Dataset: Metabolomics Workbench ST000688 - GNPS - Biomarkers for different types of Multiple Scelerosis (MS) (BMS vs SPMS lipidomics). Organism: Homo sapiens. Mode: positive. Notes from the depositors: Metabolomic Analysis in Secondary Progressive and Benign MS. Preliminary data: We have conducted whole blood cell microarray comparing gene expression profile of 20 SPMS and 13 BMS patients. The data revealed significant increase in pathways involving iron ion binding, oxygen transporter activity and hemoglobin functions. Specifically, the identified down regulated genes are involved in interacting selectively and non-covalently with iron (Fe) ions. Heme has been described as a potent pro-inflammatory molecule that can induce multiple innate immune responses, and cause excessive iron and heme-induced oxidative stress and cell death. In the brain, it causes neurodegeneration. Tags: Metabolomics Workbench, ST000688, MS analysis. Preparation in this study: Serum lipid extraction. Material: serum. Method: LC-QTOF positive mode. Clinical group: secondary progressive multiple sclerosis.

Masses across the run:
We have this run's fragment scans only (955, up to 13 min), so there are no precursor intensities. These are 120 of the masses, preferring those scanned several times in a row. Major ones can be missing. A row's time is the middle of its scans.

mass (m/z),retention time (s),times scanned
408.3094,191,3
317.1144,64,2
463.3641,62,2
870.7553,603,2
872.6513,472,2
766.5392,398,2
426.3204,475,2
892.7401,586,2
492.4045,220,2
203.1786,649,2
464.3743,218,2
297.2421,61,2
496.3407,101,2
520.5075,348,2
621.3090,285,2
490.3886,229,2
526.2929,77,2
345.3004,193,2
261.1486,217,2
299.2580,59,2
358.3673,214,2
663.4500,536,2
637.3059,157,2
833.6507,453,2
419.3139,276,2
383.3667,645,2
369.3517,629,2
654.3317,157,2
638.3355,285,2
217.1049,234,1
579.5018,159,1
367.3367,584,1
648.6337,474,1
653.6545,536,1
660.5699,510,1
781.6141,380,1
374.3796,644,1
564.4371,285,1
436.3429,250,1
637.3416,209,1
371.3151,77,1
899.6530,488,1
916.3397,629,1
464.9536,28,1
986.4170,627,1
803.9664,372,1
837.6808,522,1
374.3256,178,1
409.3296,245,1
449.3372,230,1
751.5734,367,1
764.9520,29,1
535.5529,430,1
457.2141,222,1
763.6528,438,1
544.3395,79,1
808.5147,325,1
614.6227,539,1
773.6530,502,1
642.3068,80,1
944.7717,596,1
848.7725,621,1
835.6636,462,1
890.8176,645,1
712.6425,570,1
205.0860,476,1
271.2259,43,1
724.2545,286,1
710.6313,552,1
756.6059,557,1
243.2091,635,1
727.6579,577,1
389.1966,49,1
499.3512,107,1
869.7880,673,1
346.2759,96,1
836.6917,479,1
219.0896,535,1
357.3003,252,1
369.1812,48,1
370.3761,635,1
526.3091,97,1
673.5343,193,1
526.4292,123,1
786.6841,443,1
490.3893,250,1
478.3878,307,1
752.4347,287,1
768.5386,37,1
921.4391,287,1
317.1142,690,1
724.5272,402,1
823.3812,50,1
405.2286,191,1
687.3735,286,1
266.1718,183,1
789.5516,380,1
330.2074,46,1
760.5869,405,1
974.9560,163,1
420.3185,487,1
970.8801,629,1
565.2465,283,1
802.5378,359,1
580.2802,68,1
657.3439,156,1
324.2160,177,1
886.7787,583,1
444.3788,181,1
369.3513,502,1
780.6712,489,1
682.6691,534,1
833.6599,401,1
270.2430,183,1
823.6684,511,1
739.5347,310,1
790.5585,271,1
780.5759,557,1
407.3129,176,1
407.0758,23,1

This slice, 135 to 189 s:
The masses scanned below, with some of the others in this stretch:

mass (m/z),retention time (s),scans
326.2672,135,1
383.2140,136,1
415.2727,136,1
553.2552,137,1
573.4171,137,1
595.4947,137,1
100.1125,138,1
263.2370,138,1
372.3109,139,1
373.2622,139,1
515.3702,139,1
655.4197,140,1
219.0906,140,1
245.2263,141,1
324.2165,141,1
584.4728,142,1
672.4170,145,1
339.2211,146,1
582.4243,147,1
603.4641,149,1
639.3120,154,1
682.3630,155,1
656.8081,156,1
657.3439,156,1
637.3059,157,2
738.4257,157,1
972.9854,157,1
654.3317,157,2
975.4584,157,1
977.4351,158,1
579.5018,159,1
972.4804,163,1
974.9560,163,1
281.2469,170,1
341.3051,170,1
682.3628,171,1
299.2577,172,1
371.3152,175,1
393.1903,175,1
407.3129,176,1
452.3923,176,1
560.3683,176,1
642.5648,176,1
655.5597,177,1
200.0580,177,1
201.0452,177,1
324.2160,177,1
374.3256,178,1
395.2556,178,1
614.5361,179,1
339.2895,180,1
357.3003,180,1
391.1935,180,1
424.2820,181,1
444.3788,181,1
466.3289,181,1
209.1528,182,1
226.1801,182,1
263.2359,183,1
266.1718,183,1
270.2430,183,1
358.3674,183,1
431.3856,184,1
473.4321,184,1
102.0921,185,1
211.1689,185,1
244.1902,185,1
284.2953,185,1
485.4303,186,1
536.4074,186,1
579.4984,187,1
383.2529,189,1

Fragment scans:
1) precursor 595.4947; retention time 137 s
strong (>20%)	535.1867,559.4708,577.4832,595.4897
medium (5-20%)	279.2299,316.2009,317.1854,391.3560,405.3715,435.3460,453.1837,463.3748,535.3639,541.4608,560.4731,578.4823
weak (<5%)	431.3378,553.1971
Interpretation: Ion C36H67O6+, likely [M+H]+ of C36H66O6; structure open.
Peak assignments: 279.2299 C18H31O2+; 316.2009 C20H28O3+•; 391.3560 C26H47O2+; 405.3715 C27H49O2+; 431.3378 C24H47O6+; 435.3460 C27H47O4+; 463.3748 C29H51O4+; 541.4608 C36H61O3+; 559.4708 C36H63O4+; 577.4832 C36H65O5+; 595.4897 C36H67O6+ precursor

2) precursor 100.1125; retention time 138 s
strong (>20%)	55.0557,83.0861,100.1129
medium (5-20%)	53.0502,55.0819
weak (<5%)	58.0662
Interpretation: Composition C6H14N+; not identified further. Some main peaks are unassigned, so the spectrum may be mixed.

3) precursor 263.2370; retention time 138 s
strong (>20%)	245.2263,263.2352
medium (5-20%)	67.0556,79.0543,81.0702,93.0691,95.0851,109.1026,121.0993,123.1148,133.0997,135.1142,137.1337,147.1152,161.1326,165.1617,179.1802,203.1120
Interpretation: A weak lead: FA 18:2, C18H32O2, [M+H-H2O]+. A better scan would help confirm this.
Peak assignments: 79.0543 C6H7+; 81.0702 C6H9+; 93.0691 C7H9+; 95.0851 C7H11+; 161.1326 C12H17+; 179.1802 C13H23+; 245.2263 C18H29+; 263.2352 C18H31O+ precursor

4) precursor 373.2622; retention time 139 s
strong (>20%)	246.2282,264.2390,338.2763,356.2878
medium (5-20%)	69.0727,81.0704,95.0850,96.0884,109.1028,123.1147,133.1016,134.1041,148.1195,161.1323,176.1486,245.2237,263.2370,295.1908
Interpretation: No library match. Formula: undetermined. Low-mass fragments fit 161.1323 C12H17+, 133.1016 C10H13+, 95.0850 C7H11+, 81.0704 C6H9+.

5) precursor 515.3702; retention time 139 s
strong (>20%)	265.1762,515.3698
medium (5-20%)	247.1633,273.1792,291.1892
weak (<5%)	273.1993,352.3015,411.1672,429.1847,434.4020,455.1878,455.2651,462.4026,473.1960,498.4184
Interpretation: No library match. Tentative formulas, best first: C27H51N2O7+, score 0.11.

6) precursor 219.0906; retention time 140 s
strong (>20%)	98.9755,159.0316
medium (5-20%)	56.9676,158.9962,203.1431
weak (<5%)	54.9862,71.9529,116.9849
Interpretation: Likely metal adduct ion.

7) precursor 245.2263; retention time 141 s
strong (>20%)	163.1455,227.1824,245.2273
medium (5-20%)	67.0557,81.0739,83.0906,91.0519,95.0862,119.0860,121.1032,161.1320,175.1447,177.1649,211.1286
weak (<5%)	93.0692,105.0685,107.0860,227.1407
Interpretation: Comes out with scan 3, and the two masses fit one molecule, C18H32O2, as [M+H-H2O]+ there and [M+H-2H2O]+ here. That would make the ion C18H29+.

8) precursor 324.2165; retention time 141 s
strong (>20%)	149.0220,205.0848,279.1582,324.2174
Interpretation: Best ion formula, uncertain: C18H30NO4+. The call may need more than this one scan.
Structure candidates for C18H26O4 [M+NH4]+, most likely first: Dipentyl phthalate, CCCCCOC(=O)c1ccccc1C(=O)OCCCCC: 24%; other: 76%
Peak assignments: 149.0220 C8H5O3+; 279.1582 C16H23O4+; 324.2174 C18H30NO4+ precursor

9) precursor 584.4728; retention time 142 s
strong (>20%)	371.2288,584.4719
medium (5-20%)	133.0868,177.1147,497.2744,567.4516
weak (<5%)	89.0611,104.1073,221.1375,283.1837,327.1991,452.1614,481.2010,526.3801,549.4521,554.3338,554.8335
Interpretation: Best ion formula, uncertain: C30H66NO9+. A better scan would help confirm this.
Peak assignments: 133.0868 C6H13O3+; 177.1147 C11H15NO+•; 221.1375 C10H21O5+; 327.1991 C14H31O8+; 371.2288 C16H35O9+; 584.4719 C30H66NO9+ precursor

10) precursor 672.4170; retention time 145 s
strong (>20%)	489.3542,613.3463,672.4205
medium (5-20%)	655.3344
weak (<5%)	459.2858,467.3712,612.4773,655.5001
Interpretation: Best ion formula, uncertain: C33H64NNaO9P+.
Peak assignments: 613.3463 C30H55NaO9P+; 672.4205 C33H64NNaO9P+ precursor

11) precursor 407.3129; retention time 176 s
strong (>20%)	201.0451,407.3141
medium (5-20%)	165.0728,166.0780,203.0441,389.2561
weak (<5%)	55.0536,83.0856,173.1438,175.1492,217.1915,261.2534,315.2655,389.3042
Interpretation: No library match. Formula: undetermined. Precursor loses C6H10O4 to 261.2534. Low-mass fragments fit 83.0856 C6H11+, 55.0536 C4H7+.

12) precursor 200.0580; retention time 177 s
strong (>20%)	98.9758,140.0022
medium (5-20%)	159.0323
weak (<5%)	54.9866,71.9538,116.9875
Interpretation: Likely calcium adduct ion: CaC7H14NO3+.

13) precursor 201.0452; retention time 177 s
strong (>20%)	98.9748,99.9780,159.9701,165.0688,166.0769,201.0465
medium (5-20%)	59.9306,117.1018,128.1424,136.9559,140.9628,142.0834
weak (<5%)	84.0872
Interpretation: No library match. Formula: undetermined. Precursor loses HCl to 165.0688.

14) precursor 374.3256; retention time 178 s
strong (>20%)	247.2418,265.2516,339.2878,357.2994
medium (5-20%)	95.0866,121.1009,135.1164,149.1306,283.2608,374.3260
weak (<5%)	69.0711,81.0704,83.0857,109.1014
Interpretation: Lipid MG 18:1 (C21H40O4, [M+NH4]+); chains and positions are not fixed.
Peak assignments: 81.0704 C6H9+; 83.0857 C6H11+; 109.1014 C8H13+; 121.1009 C9H13+; 135.1164 C10H15+; 247.2418 C18H31+; 265.2516 C18H33O+; 339.2878 C21H39O3+; 357.2994 C21H41O4+; 374.3260 C21H44NO4+ precursor

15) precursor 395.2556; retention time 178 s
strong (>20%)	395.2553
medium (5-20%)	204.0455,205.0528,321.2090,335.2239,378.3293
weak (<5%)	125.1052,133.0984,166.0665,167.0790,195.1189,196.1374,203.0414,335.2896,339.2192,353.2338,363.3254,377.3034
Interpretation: Comes out with scan 14, and the two masses fit one molecule, C21H40O4, as [M+NH4]+ there and [M+K]+ here. That would make the ion C21H40KO4+.

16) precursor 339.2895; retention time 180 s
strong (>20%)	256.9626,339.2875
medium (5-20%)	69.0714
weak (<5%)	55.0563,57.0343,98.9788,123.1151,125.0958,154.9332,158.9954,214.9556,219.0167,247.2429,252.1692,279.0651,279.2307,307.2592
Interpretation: Composition C21H39O3+; not identified further. A better scan would help confirm this.

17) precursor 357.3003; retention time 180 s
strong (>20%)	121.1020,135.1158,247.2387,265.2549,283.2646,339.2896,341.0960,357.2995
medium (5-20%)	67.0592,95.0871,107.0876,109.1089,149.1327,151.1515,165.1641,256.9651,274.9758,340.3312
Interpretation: Comes out with scan 14, and the two masses fit one molecule, C21H40O4, as [M+NH4]+ there and [M+H]+ here. So this ion is probably C21H41O4+.

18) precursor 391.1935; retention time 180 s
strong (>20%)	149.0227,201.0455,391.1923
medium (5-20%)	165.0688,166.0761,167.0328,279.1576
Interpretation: Composition C25H28ClN2+; not identified further.

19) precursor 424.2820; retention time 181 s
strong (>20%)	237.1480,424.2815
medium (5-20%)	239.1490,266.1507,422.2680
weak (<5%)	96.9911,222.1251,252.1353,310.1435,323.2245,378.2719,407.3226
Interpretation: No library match. Tentative formulas, best first: C20H43NO6P+, score 0.41.

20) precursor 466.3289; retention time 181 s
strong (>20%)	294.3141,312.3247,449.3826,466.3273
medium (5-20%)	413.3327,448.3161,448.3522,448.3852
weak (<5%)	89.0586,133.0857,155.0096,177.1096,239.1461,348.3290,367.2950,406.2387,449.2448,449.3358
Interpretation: Composition C23H49NO6P+; not identified further. A better scan would help confirm this.
Peak assignments: 155.0096 C3H8O5P+; 294.3141 C20H40N+; 312.3247 C20H42NO+; 367.2950 C19H44O4P+; 448.3161 C23H47NO5P+; 466.3273 C23H49NO6P+ precursor

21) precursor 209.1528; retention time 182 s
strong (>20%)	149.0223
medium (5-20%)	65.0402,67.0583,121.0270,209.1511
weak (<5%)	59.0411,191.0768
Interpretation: Best ion formula, uncertain: C13H21O2+. This ion alone may not settle the call. Some main peaks are unassigned, so the spectrum may be mixed.

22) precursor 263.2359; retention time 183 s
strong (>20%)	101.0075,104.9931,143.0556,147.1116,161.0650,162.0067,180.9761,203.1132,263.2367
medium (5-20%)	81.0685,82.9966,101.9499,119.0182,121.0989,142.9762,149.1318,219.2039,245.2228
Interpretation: Composition C18H31O+; not identified further. A better scan would help confirm this. Some main peaks are unassigned, so the spectrum may be mixed.

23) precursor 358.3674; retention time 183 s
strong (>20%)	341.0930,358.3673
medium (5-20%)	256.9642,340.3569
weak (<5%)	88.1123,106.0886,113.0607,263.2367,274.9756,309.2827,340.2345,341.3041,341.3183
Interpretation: Best ion formula, uncertain: C22H48NO2+.

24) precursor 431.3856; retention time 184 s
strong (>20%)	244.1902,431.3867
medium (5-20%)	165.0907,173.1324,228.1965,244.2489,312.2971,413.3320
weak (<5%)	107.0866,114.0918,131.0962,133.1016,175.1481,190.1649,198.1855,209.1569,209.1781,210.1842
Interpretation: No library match. Tentative formulas, best first: C24H51N2O4+, score 0.14. Low-mass fragments fit 173.1324 C13H17+, 133.1016 C10H13+, 114.0918 C6H12NO+.

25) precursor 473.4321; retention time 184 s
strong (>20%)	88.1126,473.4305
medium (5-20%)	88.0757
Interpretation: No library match. Tentative formulas, best first: C27H57N2O4+, score 0.75. Assuming C27H57N2O4+: peaks explained: 88.1126 C5H14N+, 88.0757 C4H10NO+.

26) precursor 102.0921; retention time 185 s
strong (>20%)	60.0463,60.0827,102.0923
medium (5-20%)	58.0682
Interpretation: Best ion formula, uncertain: C5H12NO+.

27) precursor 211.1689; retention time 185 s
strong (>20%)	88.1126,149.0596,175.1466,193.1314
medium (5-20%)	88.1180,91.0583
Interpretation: Best ion formula, uncertain: C13H23O2+. This ion alone may not settle the call.

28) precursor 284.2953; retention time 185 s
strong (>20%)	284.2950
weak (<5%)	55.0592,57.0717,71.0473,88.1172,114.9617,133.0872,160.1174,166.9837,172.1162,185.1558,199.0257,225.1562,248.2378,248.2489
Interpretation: Best ion formula, uncertain: C18H38NO+. A better scan would help confirm this.

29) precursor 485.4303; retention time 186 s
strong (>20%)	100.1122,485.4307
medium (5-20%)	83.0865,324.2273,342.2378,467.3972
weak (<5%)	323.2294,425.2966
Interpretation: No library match. Tentative formulas, best first: C28H57N2O4+, score 0.35. Low-mass fragments fit 100.1122 C6H14N+, 83.0865 C6H11+.

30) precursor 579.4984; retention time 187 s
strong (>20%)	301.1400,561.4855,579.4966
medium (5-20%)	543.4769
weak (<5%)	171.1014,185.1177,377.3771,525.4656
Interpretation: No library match. Formula: undetermined. Precursor loses H2O to 561.4855, 2 H2O to 543.4769.

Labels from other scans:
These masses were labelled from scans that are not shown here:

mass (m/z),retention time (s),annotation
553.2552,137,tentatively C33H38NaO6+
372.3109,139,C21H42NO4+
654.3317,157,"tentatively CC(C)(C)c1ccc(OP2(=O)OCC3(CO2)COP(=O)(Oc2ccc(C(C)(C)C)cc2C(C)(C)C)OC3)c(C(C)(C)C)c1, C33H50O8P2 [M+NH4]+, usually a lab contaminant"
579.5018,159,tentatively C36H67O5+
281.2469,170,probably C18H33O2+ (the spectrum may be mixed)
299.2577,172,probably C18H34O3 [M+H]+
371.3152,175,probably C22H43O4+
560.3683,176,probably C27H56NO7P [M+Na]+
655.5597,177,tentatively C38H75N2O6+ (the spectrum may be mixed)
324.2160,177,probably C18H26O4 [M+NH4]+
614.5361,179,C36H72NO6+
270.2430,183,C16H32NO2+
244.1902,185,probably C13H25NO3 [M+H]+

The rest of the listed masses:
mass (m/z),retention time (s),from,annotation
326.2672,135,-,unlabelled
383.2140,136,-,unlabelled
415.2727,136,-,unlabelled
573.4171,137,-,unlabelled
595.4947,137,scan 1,probably C36H66O6 [M+H]+
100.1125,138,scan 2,probably C6H14N+ (the spectrum may be mixed)
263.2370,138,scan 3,"tentatively FA 18:2, C18H32O2 [M+H-H2O]+"
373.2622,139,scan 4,unlabelled
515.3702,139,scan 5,unlabelled
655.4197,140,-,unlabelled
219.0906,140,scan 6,probably a metal adduct ion
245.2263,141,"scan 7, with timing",probably [M+H-2H2O]+ of the molecule that gives 263.2370 (tentatively FA 18:2)
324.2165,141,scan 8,tentatively C18H30NO4+
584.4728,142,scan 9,tentatively C30H66NO9+
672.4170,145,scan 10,tentatively C33H64NNaO9P+
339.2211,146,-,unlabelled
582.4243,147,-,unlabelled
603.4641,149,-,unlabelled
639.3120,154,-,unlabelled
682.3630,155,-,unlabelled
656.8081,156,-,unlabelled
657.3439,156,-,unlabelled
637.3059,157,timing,"probably [M+H]+ of the molecule that gives 654.3317 (C33H50O8P2), usually a lab contaminant"
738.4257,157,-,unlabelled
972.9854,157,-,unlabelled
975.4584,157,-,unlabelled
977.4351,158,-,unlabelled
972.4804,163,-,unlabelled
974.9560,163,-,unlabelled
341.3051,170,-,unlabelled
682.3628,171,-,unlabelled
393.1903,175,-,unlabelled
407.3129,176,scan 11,unlabelled
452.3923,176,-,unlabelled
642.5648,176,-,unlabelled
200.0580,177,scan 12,probably a calcium adduct ion
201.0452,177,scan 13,unlabelled
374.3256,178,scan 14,"MG 18:1, C21H40O4 [M+NH4]+"
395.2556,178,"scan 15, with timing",probably [M+K]+ of the molecule that gives 374.3256 (MG 18:1)
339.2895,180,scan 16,probably C21H39O3+
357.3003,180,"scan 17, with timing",probably [M+H]+ of the molecule that gives 374.3256 (MG 18:1)
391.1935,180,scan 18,probably C25H28ClN2+
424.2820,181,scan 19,unlabelled
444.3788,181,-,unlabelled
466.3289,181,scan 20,probably C23H49NO6P+
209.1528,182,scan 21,tentatively C13H21O2+ (the spectrum may be mixed)
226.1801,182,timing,probably [M+H-H2O]+ of the molecule that gives 244.1902 (C13H25NO3)
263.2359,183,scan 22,probably C18H31O+ (the spectrum may be mixed)
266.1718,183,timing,probably [M+Na]+ of the molecule that gives 244.1902 (C13H25NO3)
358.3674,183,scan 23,tentatively C22H48NO2+
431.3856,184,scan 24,unlabelled
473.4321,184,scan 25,unlabelled
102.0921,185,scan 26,tentatively C5H12NO+
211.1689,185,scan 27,tentatively C13H23O2+
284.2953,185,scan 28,tentatively C18H38NO+
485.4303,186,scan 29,unlabelled
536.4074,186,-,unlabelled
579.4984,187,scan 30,unlabelled
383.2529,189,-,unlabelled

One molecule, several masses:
- At 138 s, 2 masses probably come from one molecule, tentatively FA 18:2 (C18H32O2): 263.2370 [M+H-H2O]+ and 245.2263 [M+H-2H2O]+.
- At 157 s, 2 masses probably come from one molecule, tentatively CC(C)(C)c1ccc(OP2(=O)OCC3(CO2)COP(=O)(Oc2ccc(C(C)(C)C)cc2C(C)(C)C)OC3)c(C(C)(C)C)c1 (C33H50O8P2), usually a lab contaminant: 654.3317 [M+NH4]+ and 637.3059 [M+H]+.
- At 178 s, 3 masses probably come from one molecule, MG 18:1 (C21H40O4): 374.3256 [M+NH4]+, 357.3003 [M+H]+ and 395.2556 [M+K]+.
- At 185 s, 3 masses probably come from one molecule, C13H25NO3: 244.1902 [M+H]+, 266.1718 [M+Na]+ and 226.1801 [M+H-H2O]+.